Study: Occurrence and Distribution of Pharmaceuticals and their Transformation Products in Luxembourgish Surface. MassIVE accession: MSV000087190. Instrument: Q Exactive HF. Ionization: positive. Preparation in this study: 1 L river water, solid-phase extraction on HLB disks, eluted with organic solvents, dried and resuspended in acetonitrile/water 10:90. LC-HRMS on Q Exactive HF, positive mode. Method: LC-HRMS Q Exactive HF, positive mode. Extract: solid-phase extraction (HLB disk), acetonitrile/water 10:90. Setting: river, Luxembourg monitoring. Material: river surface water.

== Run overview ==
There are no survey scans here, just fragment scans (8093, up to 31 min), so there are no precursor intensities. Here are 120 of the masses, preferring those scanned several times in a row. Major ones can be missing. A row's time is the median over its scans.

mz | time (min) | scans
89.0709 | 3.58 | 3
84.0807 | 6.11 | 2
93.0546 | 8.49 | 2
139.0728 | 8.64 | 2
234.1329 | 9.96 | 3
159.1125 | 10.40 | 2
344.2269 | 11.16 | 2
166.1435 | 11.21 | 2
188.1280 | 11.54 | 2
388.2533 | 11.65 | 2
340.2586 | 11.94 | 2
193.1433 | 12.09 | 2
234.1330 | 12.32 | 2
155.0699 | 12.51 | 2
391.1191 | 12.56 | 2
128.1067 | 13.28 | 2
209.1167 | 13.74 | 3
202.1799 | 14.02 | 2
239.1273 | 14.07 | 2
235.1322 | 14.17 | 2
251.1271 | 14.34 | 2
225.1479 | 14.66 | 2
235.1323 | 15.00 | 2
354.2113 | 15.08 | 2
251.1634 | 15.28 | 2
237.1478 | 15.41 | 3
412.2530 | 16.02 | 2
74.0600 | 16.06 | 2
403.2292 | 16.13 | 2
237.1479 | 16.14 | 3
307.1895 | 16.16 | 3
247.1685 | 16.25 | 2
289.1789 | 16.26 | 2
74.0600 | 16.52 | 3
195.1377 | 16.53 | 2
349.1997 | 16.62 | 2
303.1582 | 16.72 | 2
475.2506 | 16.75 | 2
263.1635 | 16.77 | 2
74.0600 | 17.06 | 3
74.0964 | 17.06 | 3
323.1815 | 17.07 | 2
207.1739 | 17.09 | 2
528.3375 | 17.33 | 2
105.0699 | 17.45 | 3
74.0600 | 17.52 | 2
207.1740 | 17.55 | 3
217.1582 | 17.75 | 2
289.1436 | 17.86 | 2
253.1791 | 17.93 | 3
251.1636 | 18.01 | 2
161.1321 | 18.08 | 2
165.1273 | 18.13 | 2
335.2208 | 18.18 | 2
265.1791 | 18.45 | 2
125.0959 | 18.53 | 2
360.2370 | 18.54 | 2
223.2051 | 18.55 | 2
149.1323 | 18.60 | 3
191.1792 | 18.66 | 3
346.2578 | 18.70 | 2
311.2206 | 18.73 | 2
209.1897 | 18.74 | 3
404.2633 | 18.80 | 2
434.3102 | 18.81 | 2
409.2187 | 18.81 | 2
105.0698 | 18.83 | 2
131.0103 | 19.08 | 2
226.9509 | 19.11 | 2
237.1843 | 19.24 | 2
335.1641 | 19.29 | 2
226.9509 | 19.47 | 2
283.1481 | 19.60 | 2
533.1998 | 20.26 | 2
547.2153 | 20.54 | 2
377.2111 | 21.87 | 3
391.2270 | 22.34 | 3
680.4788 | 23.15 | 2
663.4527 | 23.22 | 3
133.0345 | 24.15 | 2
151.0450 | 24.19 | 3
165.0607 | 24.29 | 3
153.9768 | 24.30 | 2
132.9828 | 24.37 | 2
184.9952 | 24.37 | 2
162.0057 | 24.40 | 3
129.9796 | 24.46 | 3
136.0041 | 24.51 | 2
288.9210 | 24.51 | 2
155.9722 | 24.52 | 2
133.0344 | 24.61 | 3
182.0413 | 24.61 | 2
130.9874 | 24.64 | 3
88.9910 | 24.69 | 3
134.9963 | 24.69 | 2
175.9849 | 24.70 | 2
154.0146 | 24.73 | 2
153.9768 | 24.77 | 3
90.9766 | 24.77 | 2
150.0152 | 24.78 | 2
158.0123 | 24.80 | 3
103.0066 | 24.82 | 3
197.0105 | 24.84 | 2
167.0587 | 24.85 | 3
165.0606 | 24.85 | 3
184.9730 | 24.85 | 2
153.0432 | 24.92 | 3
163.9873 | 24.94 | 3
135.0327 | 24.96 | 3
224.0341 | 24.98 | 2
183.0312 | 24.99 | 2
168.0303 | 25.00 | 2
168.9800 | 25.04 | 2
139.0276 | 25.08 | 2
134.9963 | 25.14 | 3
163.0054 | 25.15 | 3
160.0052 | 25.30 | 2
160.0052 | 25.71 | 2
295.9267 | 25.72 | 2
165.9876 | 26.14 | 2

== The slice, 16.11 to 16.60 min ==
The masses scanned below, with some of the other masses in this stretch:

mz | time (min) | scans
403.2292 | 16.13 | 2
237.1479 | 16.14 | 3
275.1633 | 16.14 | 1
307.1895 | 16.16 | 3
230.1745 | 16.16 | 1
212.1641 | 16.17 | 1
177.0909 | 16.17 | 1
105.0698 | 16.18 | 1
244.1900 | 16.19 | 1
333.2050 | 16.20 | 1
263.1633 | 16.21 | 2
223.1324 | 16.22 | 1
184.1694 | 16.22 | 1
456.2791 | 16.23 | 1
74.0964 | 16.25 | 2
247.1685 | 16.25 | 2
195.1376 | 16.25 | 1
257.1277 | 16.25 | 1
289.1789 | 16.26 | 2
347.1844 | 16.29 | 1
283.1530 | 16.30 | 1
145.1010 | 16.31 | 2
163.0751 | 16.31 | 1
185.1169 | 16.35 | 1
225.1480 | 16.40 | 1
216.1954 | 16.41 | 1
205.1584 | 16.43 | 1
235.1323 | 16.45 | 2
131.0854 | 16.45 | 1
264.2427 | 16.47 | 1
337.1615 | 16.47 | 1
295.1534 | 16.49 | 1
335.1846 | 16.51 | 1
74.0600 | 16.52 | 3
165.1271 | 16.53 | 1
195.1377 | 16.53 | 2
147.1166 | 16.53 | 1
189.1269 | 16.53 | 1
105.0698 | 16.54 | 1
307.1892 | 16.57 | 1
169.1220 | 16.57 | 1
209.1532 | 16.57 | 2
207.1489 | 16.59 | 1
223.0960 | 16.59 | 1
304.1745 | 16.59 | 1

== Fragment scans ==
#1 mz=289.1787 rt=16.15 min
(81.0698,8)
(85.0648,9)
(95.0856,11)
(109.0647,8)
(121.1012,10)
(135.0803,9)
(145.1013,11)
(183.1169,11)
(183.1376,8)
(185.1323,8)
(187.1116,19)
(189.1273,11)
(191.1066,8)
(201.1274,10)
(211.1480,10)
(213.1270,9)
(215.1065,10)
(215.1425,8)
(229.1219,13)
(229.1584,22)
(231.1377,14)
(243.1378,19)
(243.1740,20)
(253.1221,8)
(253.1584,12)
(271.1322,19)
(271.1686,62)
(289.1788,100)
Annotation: Composition C18H25O3+; not identified further.
Peaks:
  81.0698 C6H9+
  85.0648 C5H9O+
  95.0856 C7H11+ (loss of C11H14O3)
  109.0647 C7H9O+ (loss of C11H16O2)
  121.1012 C9H13+ (loss of C9H12O3)
  135.0803 C9H11O+ (loss of C9H14O2)
  145.1013 C11H13+ (loss of C7H12O3)
  183.1169 C14H15+ (loss of C4H10O3)
  183.1376 C11H19O2+ (loss of C7H6O)
  185.1323 C14H17+ (loss of C4H8O3)
  187.1116 C13H15O+ (loss of C5H10O2)
  189.1273 C13H17O+ (loss of C5H8O2)
  191.1066 C12H15O2+ (loss of C6H10O)
  201.1274 C14H17O+ (loss of C4H8O2)
  211.1480 C16H19+ (loss of C2H6O3)
  213.1270 C15H17O+ (loss of C3H8O2)
  215.1065 C14H15O2+ (loss of C4H10O)
  215.1425 C15H19O+ (loss of C3H6O2)
  229.1219 C15H17O2+ (loss of C3H8O)
  229.1584 C16H21O+ (loss of C2H4O2)
  231.1377 C15H19O2+ (loss of C3H6O)
  243.1378 C16H19O2+ (loss of C2H6O)
  243.1740 C17H23O+ (loss of CH2O2)
  253.1584 C18H21O+ (loss of 2 H2O)
  271.1686 C18H23O2+ (loss of H2O)
  289.1788 C18H25O3+ precursor

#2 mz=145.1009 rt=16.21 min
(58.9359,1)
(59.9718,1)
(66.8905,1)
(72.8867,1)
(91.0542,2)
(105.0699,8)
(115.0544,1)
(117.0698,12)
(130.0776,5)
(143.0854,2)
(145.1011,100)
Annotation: Composition C11H13+; not identified further.
Peaks:
  91.0542 C7H7+ (loss of C4H6)
  105.0699 C8H9+ (loss of C3H4)
  115.0544 C9H7+ (loss of C2H6)
  117.0698 C9H9+ (loss of C2H4)
  130.0776 C10H10+•
  145.1011 C11H13+ precursor

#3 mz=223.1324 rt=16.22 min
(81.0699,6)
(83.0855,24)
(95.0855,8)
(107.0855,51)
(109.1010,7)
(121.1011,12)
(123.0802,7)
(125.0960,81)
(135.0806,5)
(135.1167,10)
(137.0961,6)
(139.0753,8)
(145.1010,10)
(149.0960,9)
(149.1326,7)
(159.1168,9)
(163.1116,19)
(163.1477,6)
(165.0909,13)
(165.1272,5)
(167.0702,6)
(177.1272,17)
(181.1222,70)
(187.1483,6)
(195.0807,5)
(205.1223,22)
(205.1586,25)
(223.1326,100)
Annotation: Composition C13H19O3+; not identified further.
Peaks:
  81.0699 C6H9+ (loss of C7H10O3)
  83.0855 C6H11+ (loss of C7H8O3)
  95.0855 C7H11+ (loss of C6H8O3)
  107.0855 C8H11+ (loss of C5H8O3)
  109.1010 C8H13+ (loss of C5H6O3)
  121.1011 C9H13+ (loss of C4H6O3)
  123.0802 C8H11O+ (loss of C5H8O2)
  125.0960 C8H13O+ (loss of C5H6O2)
  135.0806 C9H11O+ (loss of C4H8O2)
  135.1167 C10H15+ (loss of C3H4O3)
  137.0961 C9H13O+ (loss of C4H6O2)
  139.0753 C8H11O2+ (loss of C5H8O)
  145.1010 C11H13+ (loss of C2H6O3)
  149.0960 C10H13O+ (loss of C3H6O2)
  149.1326 C11H17+ (loss of C2H2O3)
  159.1168 C12H15+ (loss of CH2O2 + H2O)
  163.1116 C11H15O+ (loss of C2H4O2)
  165.0909 C10H13O2+ (loss of C3H6O)
  165.1272 C11H17O+ (loss of C2H2O2)
  167.0702 C9H11O3+ (loss of C4H8)
  177.1272 C12H17O+ (loss of CH2O2)
  181.1222 C11H17O2+ (loss of C2H2O)
  205.1223 C13H17O2+ (loss of H2O)
  223.1326 C13H19O3+ precursor

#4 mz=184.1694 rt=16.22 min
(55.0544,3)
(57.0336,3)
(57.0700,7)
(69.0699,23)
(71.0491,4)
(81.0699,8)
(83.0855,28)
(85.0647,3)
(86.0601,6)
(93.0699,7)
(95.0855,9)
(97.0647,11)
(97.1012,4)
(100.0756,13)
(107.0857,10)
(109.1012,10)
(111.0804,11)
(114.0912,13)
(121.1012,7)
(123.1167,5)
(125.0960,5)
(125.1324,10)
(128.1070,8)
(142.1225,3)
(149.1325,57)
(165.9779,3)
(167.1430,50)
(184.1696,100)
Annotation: Composition C11H22NO+; not identified further.
Peaks:
  55.0544 C4H7+ (loss of C7H15NO)
  57.0336 C3H5O+ (loss of C8H17N)
  57.0700 C4H9+ (loss of C7H13NO)
  69.0699 C5H9+ (loss of C6H13NO)
  71.0491 C4H7O+ (loss of C7H15N)
  81.0699 C6H9+ (loss of C5H13NO)
  83.0855 C6H11+ (loss of C5H11NO)
  85.0647 C5H9O+ (loss of C6H13N)
  86.0601 C4H8NO+ (loss of C7H14)
  93.0699 C7H9+
  95.0855 C7H11+ (loss of C4H11NO)
  97.0647 C6H9O+ (loss of C5H13N)
  97.1012 C7H13+ (loss of C4H9NO)
  100.0756 C5H10NO+ (loss of C6H12)
  107.0857 C8H11+
  109.1012 C8H13+ (loss of C3H9NO)
  111.0804 C7H11O+ (loss of C4H11N)
  114.0912 C6H12NO+ (loss of C5H10)
  121.1012 C9H13+
  123.1167 C9H15+ (loss of C2H7NO)
  125.0960 C8H13O+ (loss of C3H9N)
  125.1324 C9H17+ (loss of C2H5NO)
  128.1070 C7H14NO+ (loss of C4H8)
  142.1225 C8H16NO+ (loss of C3H6)
  149.1325 C11H17+ (loss of H2O + NH3)
  167.1430 C11H19O+ (loss of NH3)
  184.1696 C11H22NO+ precursor

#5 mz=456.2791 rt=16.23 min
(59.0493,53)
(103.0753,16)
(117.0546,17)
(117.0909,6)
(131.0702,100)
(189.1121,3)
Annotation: Likely formula C20H38O10 ([M+NH4]+, ion C20H42NO10+).
Peaks:
  59.0493 C3H7O+
  103.0753 C5H11O2+
  117.0546 C5H9O3+
  117.0909 C6H13O2+
  131.0702 C6H11O3+

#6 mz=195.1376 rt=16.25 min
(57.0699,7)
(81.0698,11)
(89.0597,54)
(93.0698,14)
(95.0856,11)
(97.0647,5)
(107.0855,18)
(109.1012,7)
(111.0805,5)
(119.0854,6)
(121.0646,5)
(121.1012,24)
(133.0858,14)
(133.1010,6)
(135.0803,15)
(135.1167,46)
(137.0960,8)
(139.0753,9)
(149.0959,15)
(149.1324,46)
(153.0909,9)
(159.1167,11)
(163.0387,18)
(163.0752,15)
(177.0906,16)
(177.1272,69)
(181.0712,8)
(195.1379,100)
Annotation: Composition C12H19O2+; not identified further.
Peaks:
  57.0699 C4H9+ (loss of C8H10O2)
  81.0698 C6H9+ (loss of C6H10O2)
  93.0698 C7H9+ (loss of C5H10O2)
  95.0856 C7H11+ (loss of C5H8O2)
  97.0647 C6H9O+ (loss of C6H10O)
  107.0855 C8H11+ (loss of C4H8O2)
  109.1012 C8H13+ (loss of C4H6O2)
  111.0805 C7H11O+ (loss of C5H8O)
  119.0854 C9H11+ (loss of C3H8O2)
  121.0646 C8H9O+ (loss of C4H10O)
  121.1012 C9H13+ (loss of C3H6O2)
  133.1010 C10H13+ (loss of C2H6O2)
  135.0803 C9H11O+ (loss of C3H8O)
  135.1167 C10H15+ (loss of C2H4O2)
  137.0960 C9H13O+ (loss of C3H6O)
  139.0753 C8H11O2+ (loss of C4H8)
  149.0959 C10H13O+ (loss of C2H6O)
  149.1324 C11H17+ (loss of CH2O2)
  153.0909 C9H13O2+ (loss of C3H6)
  159.1167 C12H15+ (loss of 2 H2O)
  177.1272 C12H17O+ (loss of H2O)
  195.1379 C12H19O2+ precursor

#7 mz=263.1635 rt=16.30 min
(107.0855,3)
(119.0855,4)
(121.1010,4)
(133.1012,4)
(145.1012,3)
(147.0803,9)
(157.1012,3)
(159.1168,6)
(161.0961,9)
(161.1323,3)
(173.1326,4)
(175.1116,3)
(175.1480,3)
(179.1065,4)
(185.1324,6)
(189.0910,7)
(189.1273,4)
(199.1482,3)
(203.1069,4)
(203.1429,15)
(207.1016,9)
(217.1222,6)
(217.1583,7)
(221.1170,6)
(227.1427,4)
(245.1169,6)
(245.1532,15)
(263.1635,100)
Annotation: Composition C16H23O3+; not identified further.
Peaks:
  107.0855 C8H11+ (loss of C8H12O3)
  119.0855 C9H11+ (loss of C7H12O3)
  121.1010 C9H13+ (loss of C7H10O3)
  133.1012 C10H13+ (loss of C6H10O3)
  145.1012 C11H13+ (loss of C5H10O3)
  147.0803 C10H11O+ (loss of C6H12O2)
  157.1012 C12H13+ (loss of C4H10O3)
  159.1168 C12H15+ (loss of C4H8O3)
  161.0961 C11H13O+ (loss of C5H10O2)
  161.1323 C12H17+ (loss of C4H6O3)
  173.1326 C13H17+ (loss of C3H6O3)
  175.1116 C12H15O+ (loss of C4H8O2)
  175.1480 C13H19+ (loss of C3H4O3)
  179.1065 C11H15O2+ (loss of C5H8O)
  185.1324 C14H17+ (loss of C2H6O3)
  189.0910 C12H13O2+ (loss of C4H10O)
  189.1273 C13H17O+ (loss of C3H6O2)
  199.1482 C15H19+ (loss of CH2O2 + H2O)
  203.1069 C13H15O2+ (loss of C3H8O)
  203.1429 C14H19O+ (loss of C2H4O2)
  207.1016 C12H15O3+ (loss of C4H8)
  217.1222 C14H17O2+ (loss of C2H6O)
  217.1583 C15H21O+ (loss of CH2O2)
  221.1170 C13H17O3+ (loss of C3H6)
  227.1427 C16H19O+ (loss of 2 H2O)
  245.1532 C16H21O2+ (loss of H2O)
  263.1635 C16H23O3+ precursor

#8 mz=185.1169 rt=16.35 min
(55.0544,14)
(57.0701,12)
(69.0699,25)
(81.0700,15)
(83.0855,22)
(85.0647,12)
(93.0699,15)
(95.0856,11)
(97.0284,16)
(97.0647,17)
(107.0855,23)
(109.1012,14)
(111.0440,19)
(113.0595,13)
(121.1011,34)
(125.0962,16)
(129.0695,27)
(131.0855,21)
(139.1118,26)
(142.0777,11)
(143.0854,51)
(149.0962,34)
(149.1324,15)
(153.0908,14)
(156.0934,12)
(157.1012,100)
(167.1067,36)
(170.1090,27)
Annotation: Likely formula C10H16O3 ([M+H]+, ion C10H17O3+).
Peaks:
  55.0544 C4H7+ (loss of C6H10O3)
  57.0701 C4H9+ (loss of C6H8O3)
  69.0699 C5H9+ (loss of C5H8O3)
  81.0700 C6H9+ (loss of C4H8O3)
  83.0855 C6H11+ (loss of C4H6O3)
  85.0647 C5H9O+ (loss of C5H8O2)
  93.0699 C7H9+ (loss of C3H8O3)
  95.0856 C7H11+ (loss of C3H6O3)
  97.0284 C5H5O2+ (loss of C5H12O)
  97.0647 C6H9O+ (loss of C4H8O2)
  107.0855 C8H11+ (loss of C2H6O3)
  109.1012 C8H13+ (loss of C2H4O3)
  111.0440 C6H7O2+ (loss of C4H10O)
  113.0595 C6H9O2+ (loss of C4H8O)
  121.1011 C9H13+ (loss of CH2O2 + H2O)
  125.0962 C8H13O+ (loss of C2H4O2)
  131.0855 C10H11+ (loss of 3 H2O)
  139.1118 C9H15O+ (loss of CH2O2)
  149.0962 C10H13O+ (loss of 2 H2O)
  153.0908 C9H13O2+ (loss of CH4O)
  167.1067 C10H15O2+ (loss of H2O)

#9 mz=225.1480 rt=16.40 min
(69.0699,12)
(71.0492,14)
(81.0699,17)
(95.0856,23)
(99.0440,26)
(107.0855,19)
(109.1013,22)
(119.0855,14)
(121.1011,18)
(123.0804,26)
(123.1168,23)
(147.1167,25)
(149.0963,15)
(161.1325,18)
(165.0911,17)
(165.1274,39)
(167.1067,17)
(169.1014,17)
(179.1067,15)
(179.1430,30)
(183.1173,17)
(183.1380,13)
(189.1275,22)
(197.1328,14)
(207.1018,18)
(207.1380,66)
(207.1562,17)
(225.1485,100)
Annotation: Likely formula C13H20O3 ([M+H]+, ion C13H21O3+).
Peaks:
  69.0699 C5H9+ (loss of C8H12O3)
  71.0492 C4H7O+ (loss of C9H14O2)
  81.0699 C6H9+ (loss of C7H12O3)
  95.0856 C7H11+ (loss of C6H10O3)
  99.0440 C5H7O2+ (loss of C8H14O)
  107.0855 C8H11+ (loss of C5H10O3)
  109.1013 C8H13+ (loss of C5H8O3)
  119.0855 C9H11+ (loss of C4H10O3)
  121.1011 C9H13+ (loss of C4H8O3)
  123.0804 C8H11O+ (loss of C5H10O2)
  123.1168 C9H15+ (loss of C4H6O3)
  147.1167 C11H15+ (loss of C2H6O3)
  149.0963 C10H13O+ (loss of C3H8O2)
  161.1325 C12H17+ (loss of CH2O2 + H2O)
  165.0911 C10H13O2+ (loss of C3H8O)
  165.1274 C11H17O+ (loss of C2H4O2)
  167.1067 C10H15O2+ (loss of C3H6O)
  179.1067 C11H15O2+ (loss of C2H6O)
  179.1430 C12H19O+ (loss of CH2O2)
  183.1380 C11H19O2+ (loss of C2H2O)
  189.1275 C13H17O+ (loss of 2 H2O)
  207.1380 C13H19O2+ (loss of H2O)
  225.1485 C13H21O3+ precursor
Ranked candidates for C13H20O3 [M+H]+:
  Methyl jasmonate, CCC=CCC1C(=O)CCC1CC(=O)OC: 0.14
  other: 0.86

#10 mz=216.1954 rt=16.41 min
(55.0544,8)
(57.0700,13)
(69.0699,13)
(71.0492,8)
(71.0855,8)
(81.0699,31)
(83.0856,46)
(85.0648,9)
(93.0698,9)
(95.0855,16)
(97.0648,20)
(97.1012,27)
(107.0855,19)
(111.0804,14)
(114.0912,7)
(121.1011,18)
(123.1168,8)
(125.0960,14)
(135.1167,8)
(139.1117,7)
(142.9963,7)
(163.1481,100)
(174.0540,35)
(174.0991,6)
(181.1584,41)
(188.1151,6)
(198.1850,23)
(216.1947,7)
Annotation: Composition C12H26NO2+; not identified further.
Peaks:
  55.0544 C4H7+ (loss of C8H19NO2)
  57.0700 C4H9+ (loss of C8H17NO2)
  69.0699 C5H9+ (loss of C7H17NO2)
  71.0492 C4H7O+ (loss of C8H19NO)
  71.0855 C5H11+ (loss of C7H15NO2)
  81.0699 C6H9+
  83.0856 C6H11+ (loss of C6H15NO2)
  85.0648 C5H9O+ (loss of C7H17NO)
  93.0698 C7H9+
  95.0855 C7H11+
  97.0648 C6H9O+
  97.1012 C7H13+ (loss of C5H13NO2)
  107.0855 C8H11+
  111.0804 C7H11O+
  114.0912 C6H12NO+ (loss of C6H14O)
  121.1011 C9H13+
  123.1168 C9H15+
  135.1167 C10H15+
  139.1117 C9H15O+
  163.1481 C12H19+ (loss of 2 H2O + NH3)
  181.1584 C12H21O+ (loss of H2O + NH3)
  198.1850 C12H24NO+ (loss of H2O)
  216.1947 C12H26NO2+ precursor

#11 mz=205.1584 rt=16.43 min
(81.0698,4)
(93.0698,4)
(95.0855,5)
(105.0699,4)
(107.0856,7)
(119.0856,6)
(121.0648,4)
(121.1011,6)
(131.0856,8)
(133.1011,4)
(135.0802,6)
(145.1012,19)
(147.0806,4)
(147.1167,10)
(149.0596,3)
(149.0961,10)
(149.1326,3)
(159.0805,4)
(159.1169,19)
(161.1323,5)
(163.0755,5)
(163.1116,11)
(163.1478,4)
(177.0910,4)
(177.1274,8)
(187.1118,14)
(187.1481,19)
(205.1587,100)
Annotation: Composition C14H21O+; not identified further.
Peaks:
  81.0698 C6H9+ (loss of C8H12O)
  93.0698 C7H9+ (loss of C7H12O)
  95.0855 C7H11+ (loss of C7H10O)
  105.0699 C8H9+ (loss of C6H12O)
  107.0856 C8H11+ (loss of C6H10O)
  119.0856 C9H11+ (loss of C5H10O)
  121.0648 C8H9O+ (loss of C6H12)
  121.1011 C9H13+ (loss of C5H8O)
  131.0856 C10H11+ (loss of C4H10O)
  133.1011 C10H13+ (loss of C4H8O)
  135.0802 C9H11O+ (loss of C5H10)
  145.1012 C11H13+ (loss of C3H8O)
  147.0806 C10H11O+ (loss of C4H10)
  147.1167 C11H15+ (loss of C3H6O)
  149.0961 C10H13O+ (loss of C4H8)
  149.1326 C11H17+ (loss of C3H4O)
  159.1169 C12H15+ (loss of C2H6O)
  161.1323 C12H17+ (loss of C2H4O)
  163.1116 C11H15O+ (loss of C3H6)
  163.1478 C12H19+ (loss of C2H2O)
  177.1274 C12H17O+ (loss of C2H4)
  187.1481 C14H19+ (loss of H2O)
  205.1587 C14H21O+ precursor

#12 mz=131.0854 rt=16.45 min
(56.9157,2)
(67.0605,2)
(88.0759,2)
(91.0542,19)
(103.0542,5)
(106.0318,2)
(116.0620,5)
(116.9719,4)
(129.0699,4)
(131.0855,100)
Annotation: Composition C10H11+; not identified further. Class: Benzene and substituted derivatives.
Peaks:
  91.0542 C7H7+ (loss of C3H4)
  103.0542 C8H7+ (loss of C2H4)
  116.0620 C9H8+•
  131.0855 C10H11+ precursor

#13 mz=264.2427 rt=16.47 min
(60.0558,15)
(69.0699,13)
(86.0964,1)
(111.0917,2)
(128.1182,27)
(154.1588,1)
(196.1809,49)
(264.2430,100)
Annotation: Likely formula C16H29N3 ([M+H]+, ion C16H30N3+).
Peaks:
  69.0699 C5H9+ (loss of C11H21N3)
  128.1182 C6H14N3+ (loss of C10H16)
  196.1809 C11H22N3+ (loss of C5H8)
  264.2430 C16H30N3+ precursor
Ranked candidates for C16H29N3 [M+H]+:
  1,2,3-tris(3-methylbut-2-enyl)guanidine, CC(C)=CCN=C(NCC=C(C)C)NCC=C(C)C: 0.15
  CC(C)=CCNC(=N)N(CC=C(C)C)CC=C(C)C (in silico): 0.04
  other: 0.81

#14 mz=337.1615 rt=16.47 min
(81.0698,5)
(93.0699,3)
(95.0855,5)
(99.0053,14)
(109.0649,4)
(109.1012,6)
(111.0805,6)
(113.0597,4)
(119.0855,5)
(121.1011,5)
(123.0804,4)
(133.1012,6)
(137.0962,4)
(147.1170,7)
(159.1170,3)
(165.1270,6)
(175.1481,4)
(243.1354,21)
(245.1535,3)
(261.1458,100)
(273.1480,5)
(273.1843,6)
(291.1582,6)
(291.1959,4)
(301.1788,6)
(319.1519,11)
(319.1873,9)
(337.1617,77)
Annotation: Tentative composition C16H26NaO6+.
Peaks:
  81.0698 C6H9+
  95.0855 C7H11+
  99.0053 C2H4NaO3+
  109.0649 C7H9O+
  109.1012 C8H13+
  111.0805 C7H11O+
  119.0855 C9H11+
  121.1011 C9H13+
  123.0804 C8H11O+
  133.1012 C10H13+
  137.0962 C9H13O+
  147.1170 C11H15+ (loss of C5H11NaO6)
  165.1270 C11H17O+ (loss of C5H9NaO5)
  243.1354 C14H20NaO2+ (loss of C2H6O4)
  261.1458 C14H22NaO3+ (loss of C2H4O3)
  319.1519 C16H24NaO5+ (loss of H2O)
  337.1617 C16H26NaO6+ precursor

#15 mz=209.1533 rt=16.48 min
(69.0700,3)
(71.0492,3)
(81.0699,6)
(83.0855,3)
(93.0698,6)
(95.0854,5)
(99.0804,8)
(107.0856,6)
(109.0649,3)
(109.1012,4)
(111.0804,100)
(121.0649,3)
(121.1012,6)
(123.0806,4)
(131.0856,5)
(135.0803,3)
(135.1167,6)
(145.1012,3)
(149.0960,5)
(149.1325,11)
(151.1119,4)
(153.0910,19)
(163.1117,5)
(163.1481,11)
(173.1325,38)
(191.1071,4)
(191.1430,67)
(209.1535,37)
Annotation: Likely formula C13H20O2 ([M+H]+, ion C13H21O2+).
Peaks:
  81.0699 C6H9+ (loss of C7H12O2)
  93.0698 C7H9+ (loss of C6H12O2)
  95.0854 C7H11+ (loss of C6H10O2)
  99.0804 C6H11O+ (loss of C7H10O)
  107.0856 C8H11+ (loss of C5H10O2)
  111.0804 C7H11O+ (loss of C6H10O)
  121.1012 C9H13+ (loss of C4H8O2)
  123.0806 C8H11O+ (loss of C5H10O)
  131.0856 C10H11+
  135.1167 C10H15+ (loss of C3H6O2)
  149.0960 C10H13O+ (loss of C3H8O)
  149.1325 C11H17+ (loss of C2H4O2)
  151.1119 C10H15O+ (loss of C3H6O)
  153.0910 C9H13O2+ (loss of C4H8)
  163.1117 C11H15O+ (loss of C2H6O)
  163.1481 C12H19+ (loss of CH2O2)
  173.1325 C13H17+ (loss of 2 H2O)
  191.1430 C13H19O+ (loss of H2O)
  209.1535 C13H21O2+ precursor
Ranked candidates for C13H20O2 [M+H]+:
  CC(=O)C=CC12OC1(C)CCCC2(C)C: 0.06
  hydroxy-beta-ionone, CC(=O)C=CC1=C(C)CC(O)CC1(C)C: 0.05
  other: 0.89

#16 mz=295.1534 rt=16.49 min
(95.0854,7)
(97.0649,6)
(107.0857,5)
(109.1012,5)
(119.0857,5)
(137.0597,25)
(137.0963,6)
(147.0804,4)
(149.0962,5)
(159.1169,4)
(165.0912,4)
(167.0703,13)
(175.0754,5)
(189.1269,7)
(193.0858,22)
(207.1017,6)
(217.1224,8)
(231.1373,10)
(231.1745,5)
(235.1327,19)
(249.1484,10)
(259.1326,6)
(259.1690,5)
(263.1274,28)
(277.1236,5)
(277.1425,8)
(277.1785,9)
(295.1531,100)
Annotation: Composition C16H23O5+; not identified further.
Peaks:
  95.0854 C7H11+
  97.0649 C6H9O+ (loss of C10H14O4)
  107.0857 C8H11+ (loss of C8H12O5)
  109.1012 C8H13+ (loss of C8H10O5)
  119.0857 C9H11+ (loss of C7H12O5)
  137.0597 C8H9O2+ (loss of C8H14O3)
  137.0963 C9H13O+ (loss of C7H10O4)
  147.0804 C10H11O+ (loss of C6H12O4)
  149.0962 C10H13O+ (loss of C6H10O4)
  159.1169 C12H15+ (loss of C4H8O5)
  165.0912 C10H13O2+ (loss of C6H10O3)
  167.0703 C9H11O3+ (loss of C7H12O2)
  175.0754 C11H11O2+ (loss of C5H12O3)
  189.1269 C13H17O+ (loss of C3H6O4)
  193.0858 C11H13O3+ (loss of C5H10O2)
  207.1017 C12H15O3+ (loss of C4H8O2)
  217.1224 C14H17O2+ (loss of C2H6O3)
  231.1373 C15H19O2+ (loss of CH2O2 + H2O)
  235.1327 C14H19O3+ (loss of C2H4O2)
  249.1484 C15H21O3+ (loss of CH2O2)
  259.1326 C16H19O3+ (loss of 2 H2O)
  263.1274 C15H19O4+ (loss of CH4O)
  277.1425 C16H21O4+ (loss of H2O)
  295.1531 C16H23O5+ precursor

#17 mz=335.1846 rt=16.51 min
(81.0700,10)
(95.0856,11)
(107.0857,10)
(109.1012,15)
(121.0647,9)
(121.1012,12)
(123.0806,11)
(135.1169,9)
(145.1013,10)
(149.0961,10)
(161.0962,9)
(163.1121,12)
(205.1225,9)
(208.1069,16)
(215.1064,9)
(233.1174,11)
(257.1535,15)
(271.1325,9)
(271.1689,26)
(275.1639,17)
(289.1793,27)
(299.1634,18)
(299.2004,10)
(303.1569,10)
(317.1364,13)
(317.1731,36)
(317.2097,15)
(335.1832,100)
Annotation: Composition C19H27O5+; not identified further.
Peaks:
  81.0700 C6H9+
  95.0856 C7H11+
  107.0857 C8H11+
  109.1012 C8H13+
  121.0647 C8H9O+
  121.1012 C9H13+
  123.0806 C8H11O+
  135.1169 C10H15+
  145.1013 C11H13+ (loss of C8H14O5)
  149.0961 C10H13O+ (loss of C9H14O4)
  161.0962 C11H13O+ (loss of C8H14O4)
  163.1121 C11H15O+ (loss of C8H12O4)
  205.1225 C13H17O2+ (loss of C6H10O3)
  215.1064 C14H15O2+ (loss of C5H12O3)
  233.1174 C14H17O3+ (loss of C5H10O2)
  257.1535 C17H21O2+ (loss of C2H6O3)
  271.1325 C17H19O3+
  271.1689 C18H23O2+ (loss of CH2O2 + H2O)
  275.1639 C17H23O3+ (loss of C2H4O2)
  289.1793 C18H25O3+ (loss of CH2O2)
  299.1634 C19H23O3+ (loss of 2 H2O)
  335.1832 C19H27O5+ precursor

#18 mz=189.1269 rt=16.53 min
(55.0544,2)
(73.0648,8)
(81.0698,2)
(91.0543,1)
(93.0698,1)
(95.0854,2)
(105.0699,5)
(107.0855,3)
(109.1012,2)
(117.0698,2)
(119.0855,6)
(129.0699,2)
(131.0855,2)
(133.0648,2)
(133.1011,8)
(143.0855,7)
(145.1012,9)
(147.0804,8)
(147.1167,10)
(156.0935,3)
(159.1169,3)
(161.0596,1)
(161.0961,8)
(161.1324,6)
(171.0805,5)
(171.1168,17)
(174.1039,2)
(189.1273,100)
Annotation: Composition C13H17O+; not identified further.
Peaks:
  55.0544 C4H7+ (loss of C9H10O)
  73.0648 C4H9O+ (loss of C9H8)
  81.0698 C6H9+ (loss of C7H8O)
  91.0543 C7H7+ (loss of C6H10O)
  93.0698 C7H9+ (loss of C6H8O)
  95.0854 C7H11+ (loss of C6H6O)
  105.0699 C8H9+ (loss of C5H8O)
  107.0855 C8H11+ (loss of C5H6O)
  109.1012 C8H13+ (loss of C5H4O)
  117.0698 C9H9+ (loss of C4H8O)
  119.0855 C9H11+ (loss of C4H6O)
  129.0699 C10H9+ (loss of C3H8O)
  131.0855 C10H11+ (loss of C3H6O)
  133.0648 C9H9O+ (loss of C4H8)
  133.1011 C10H13+ (loss of C3H4O)
  143.0855 C11H11+ (loss of C2H6O)
  145.1012 C11H13+ (loss of C2H4O)
  147.0804 C10H11O+ (loss of C3H6)
  147.1167 C11H15+ (loss of C2H2O)
  156.0935 C12H12+•
  159.1169 C12H15+ (loss of CH2O)
  161.0961 C11H13O+ (loss of C2H4)
  161.1324 C12H17+ (loss of CO)
  171.1168 C13H15+ (loss of H2O)
  189.1273 C13H17O+ precursor

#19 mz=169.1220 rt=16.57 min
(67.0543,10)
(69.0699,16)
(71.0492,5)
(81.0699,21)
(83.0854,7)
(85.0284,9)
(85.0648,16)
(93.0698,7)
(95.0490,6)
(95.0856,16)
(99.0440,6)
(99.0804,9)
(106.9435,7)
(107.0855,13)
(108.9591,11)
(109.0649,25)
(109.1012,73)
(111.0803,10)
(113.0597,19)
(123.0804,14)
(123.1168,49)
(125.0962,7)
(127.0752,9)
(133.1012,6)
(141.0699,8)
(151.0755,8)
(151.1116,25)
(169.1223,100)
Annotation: Likely formula C10H16O2 ([M+H]+, ion C10H17O2+).
Peaks:
  67.0543 C5H7+ (loss of C5H10O2)
  69.0699 C5H9+ (loss of C5H8O2)
  71.0492 C4H7O+ (loss of C6H10O)
  81.0699 C6H9+ (loss of C4H8O2)
  83.0854 C6H11+ (loss of C4H6O2)
  85.0284 C4H5O2+ (loss of C6H12)
  85.0648 C5H9O+ (loss of C5H8O)
  93.0698 C7H9+ (loss of C3H8O2)
  95.0490 C6H7O+ (loss of C4H10O)
  95.0856 C7H11+ (loss of C3H6O2)
  99.0440 C5H7O2+ (loss of C5H10)
  99.0804 C6H11O+ (loss of C4H6O)
  107.0855 C8H11+ (loss of C2H6O2)
  109.0649 C7H9O+ (loss of C3H8O)
  109.1012 C8H13+ (loss of C2H4O2)
  111.0803 C7H11O+ (loss of C3H6O)
  113.0597 C6H9O2+ (loss of C4H8)
  123.0804 C8H11O+ (loss of C2H6O)
  123.1168 C9H15+ (loss of CH2O2)
  125.0962 C8H13O+ (loss of C2H4O)
  127.0752 C7H11O2+ (loss of C3H6)
  133.1012 C10H13+ (loss of 2 H2O)
  151.1116 C10H15O+ (loss of H2O)
  169.1223 C10H17O2+ precursor
Ranked candidates for C10H16O2 [M+H]+:
  Geranic acid, CC(C)=CCCC(C)=CC(=O)O: 0.08
  jasmolactone, CC=CCCC1CCCC(=O)O1: 0.08
  UNII-X12NB2ST6R, CCC=CCCC1CCC(=O)O1: 0.05
  1,2-campholide, CC12CCC(CC(=O)O1)C2(C)C: 0.05
  other: 0.74

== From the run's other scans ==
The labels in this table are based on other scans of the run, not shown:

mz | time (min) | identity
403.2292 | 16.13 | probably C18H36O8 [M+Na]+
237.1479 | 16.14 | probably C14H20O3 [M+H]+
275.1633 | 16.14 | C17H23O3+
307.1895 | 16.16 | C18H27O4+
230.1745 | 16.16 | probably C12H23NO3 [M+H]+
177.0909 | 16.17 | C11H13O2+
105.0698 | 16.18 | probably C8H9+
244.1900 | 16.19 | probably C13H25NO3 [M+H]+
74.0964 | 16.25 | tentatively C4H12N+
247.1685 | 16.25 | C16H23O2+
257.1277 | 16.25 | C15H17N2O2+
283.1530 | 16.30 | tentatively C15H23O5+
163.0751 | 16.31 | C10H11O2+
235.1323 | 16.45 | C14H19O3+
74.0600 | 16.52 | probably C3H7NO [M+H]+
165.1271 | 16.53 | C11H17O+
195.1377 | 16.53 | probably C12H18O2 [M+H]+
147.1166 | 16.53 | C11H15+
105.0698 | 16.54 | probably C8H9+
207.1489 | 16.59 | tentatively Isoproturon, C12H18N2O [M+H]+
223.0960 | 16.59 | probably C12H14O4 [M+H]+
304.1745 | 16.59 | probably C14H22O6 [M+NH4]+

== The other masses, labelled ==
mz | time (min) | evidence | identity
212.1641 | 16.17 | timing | probably [M+H-H2O]+ of the molecule that gives 230.1745 (C12H23NO3)
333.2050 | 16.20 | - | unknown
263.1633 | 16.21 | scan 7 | C16H23O3+
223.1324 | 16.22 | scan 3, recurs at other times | C13H19O3+ (perhaps background, or a peak's tail)
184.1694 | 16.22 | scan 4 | C11H22NO+
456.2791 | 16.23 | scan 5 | probably C20H38O10 [M+NH4]+
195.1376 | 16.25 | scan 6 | C12H19O2+
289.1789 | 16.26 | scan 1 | C18H25O3+
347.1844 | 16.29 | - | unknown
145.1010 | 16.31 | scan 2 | C11H13+
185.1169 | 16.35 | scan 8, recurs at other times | probably C10H16O3 [M+H]+ (perhaps background, or a peak's tail)
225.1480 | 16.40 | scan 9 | probably C13H20O3 [M+H]+
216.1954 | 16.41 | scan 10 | C12H26NO2+
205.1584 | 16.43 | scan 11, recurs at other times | C14H21O+ (perhaps background, or a peak's tail)
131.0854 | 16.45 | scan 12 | C10H11+
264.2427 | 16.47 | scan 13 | probably C16H29N3 [M+H]+
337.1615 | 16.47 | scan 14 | tentatively C16H26NaO6+
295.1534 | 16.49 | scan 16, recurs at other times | C16H23O5+ (perhaps background, or a peak's tail)
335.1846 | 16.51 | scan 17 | C19H27O5+
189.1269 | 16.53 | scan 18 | C13H17O+
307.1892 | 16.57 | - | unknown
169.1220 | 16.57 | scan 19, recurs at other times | probably C10H16O2 [M+H]+ (perhaps background, or a peak's tail)
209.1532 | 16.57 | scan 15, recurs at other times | probably C13H20O2 [M+H]+ (perhaps background, or a peak's tail)

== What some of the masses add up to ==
- At 16.16 min, 2 masses probably come from one molecule, C12H23NO3: 230.1745 [M+H]+ and 212.1641 [M+H-H2O]+.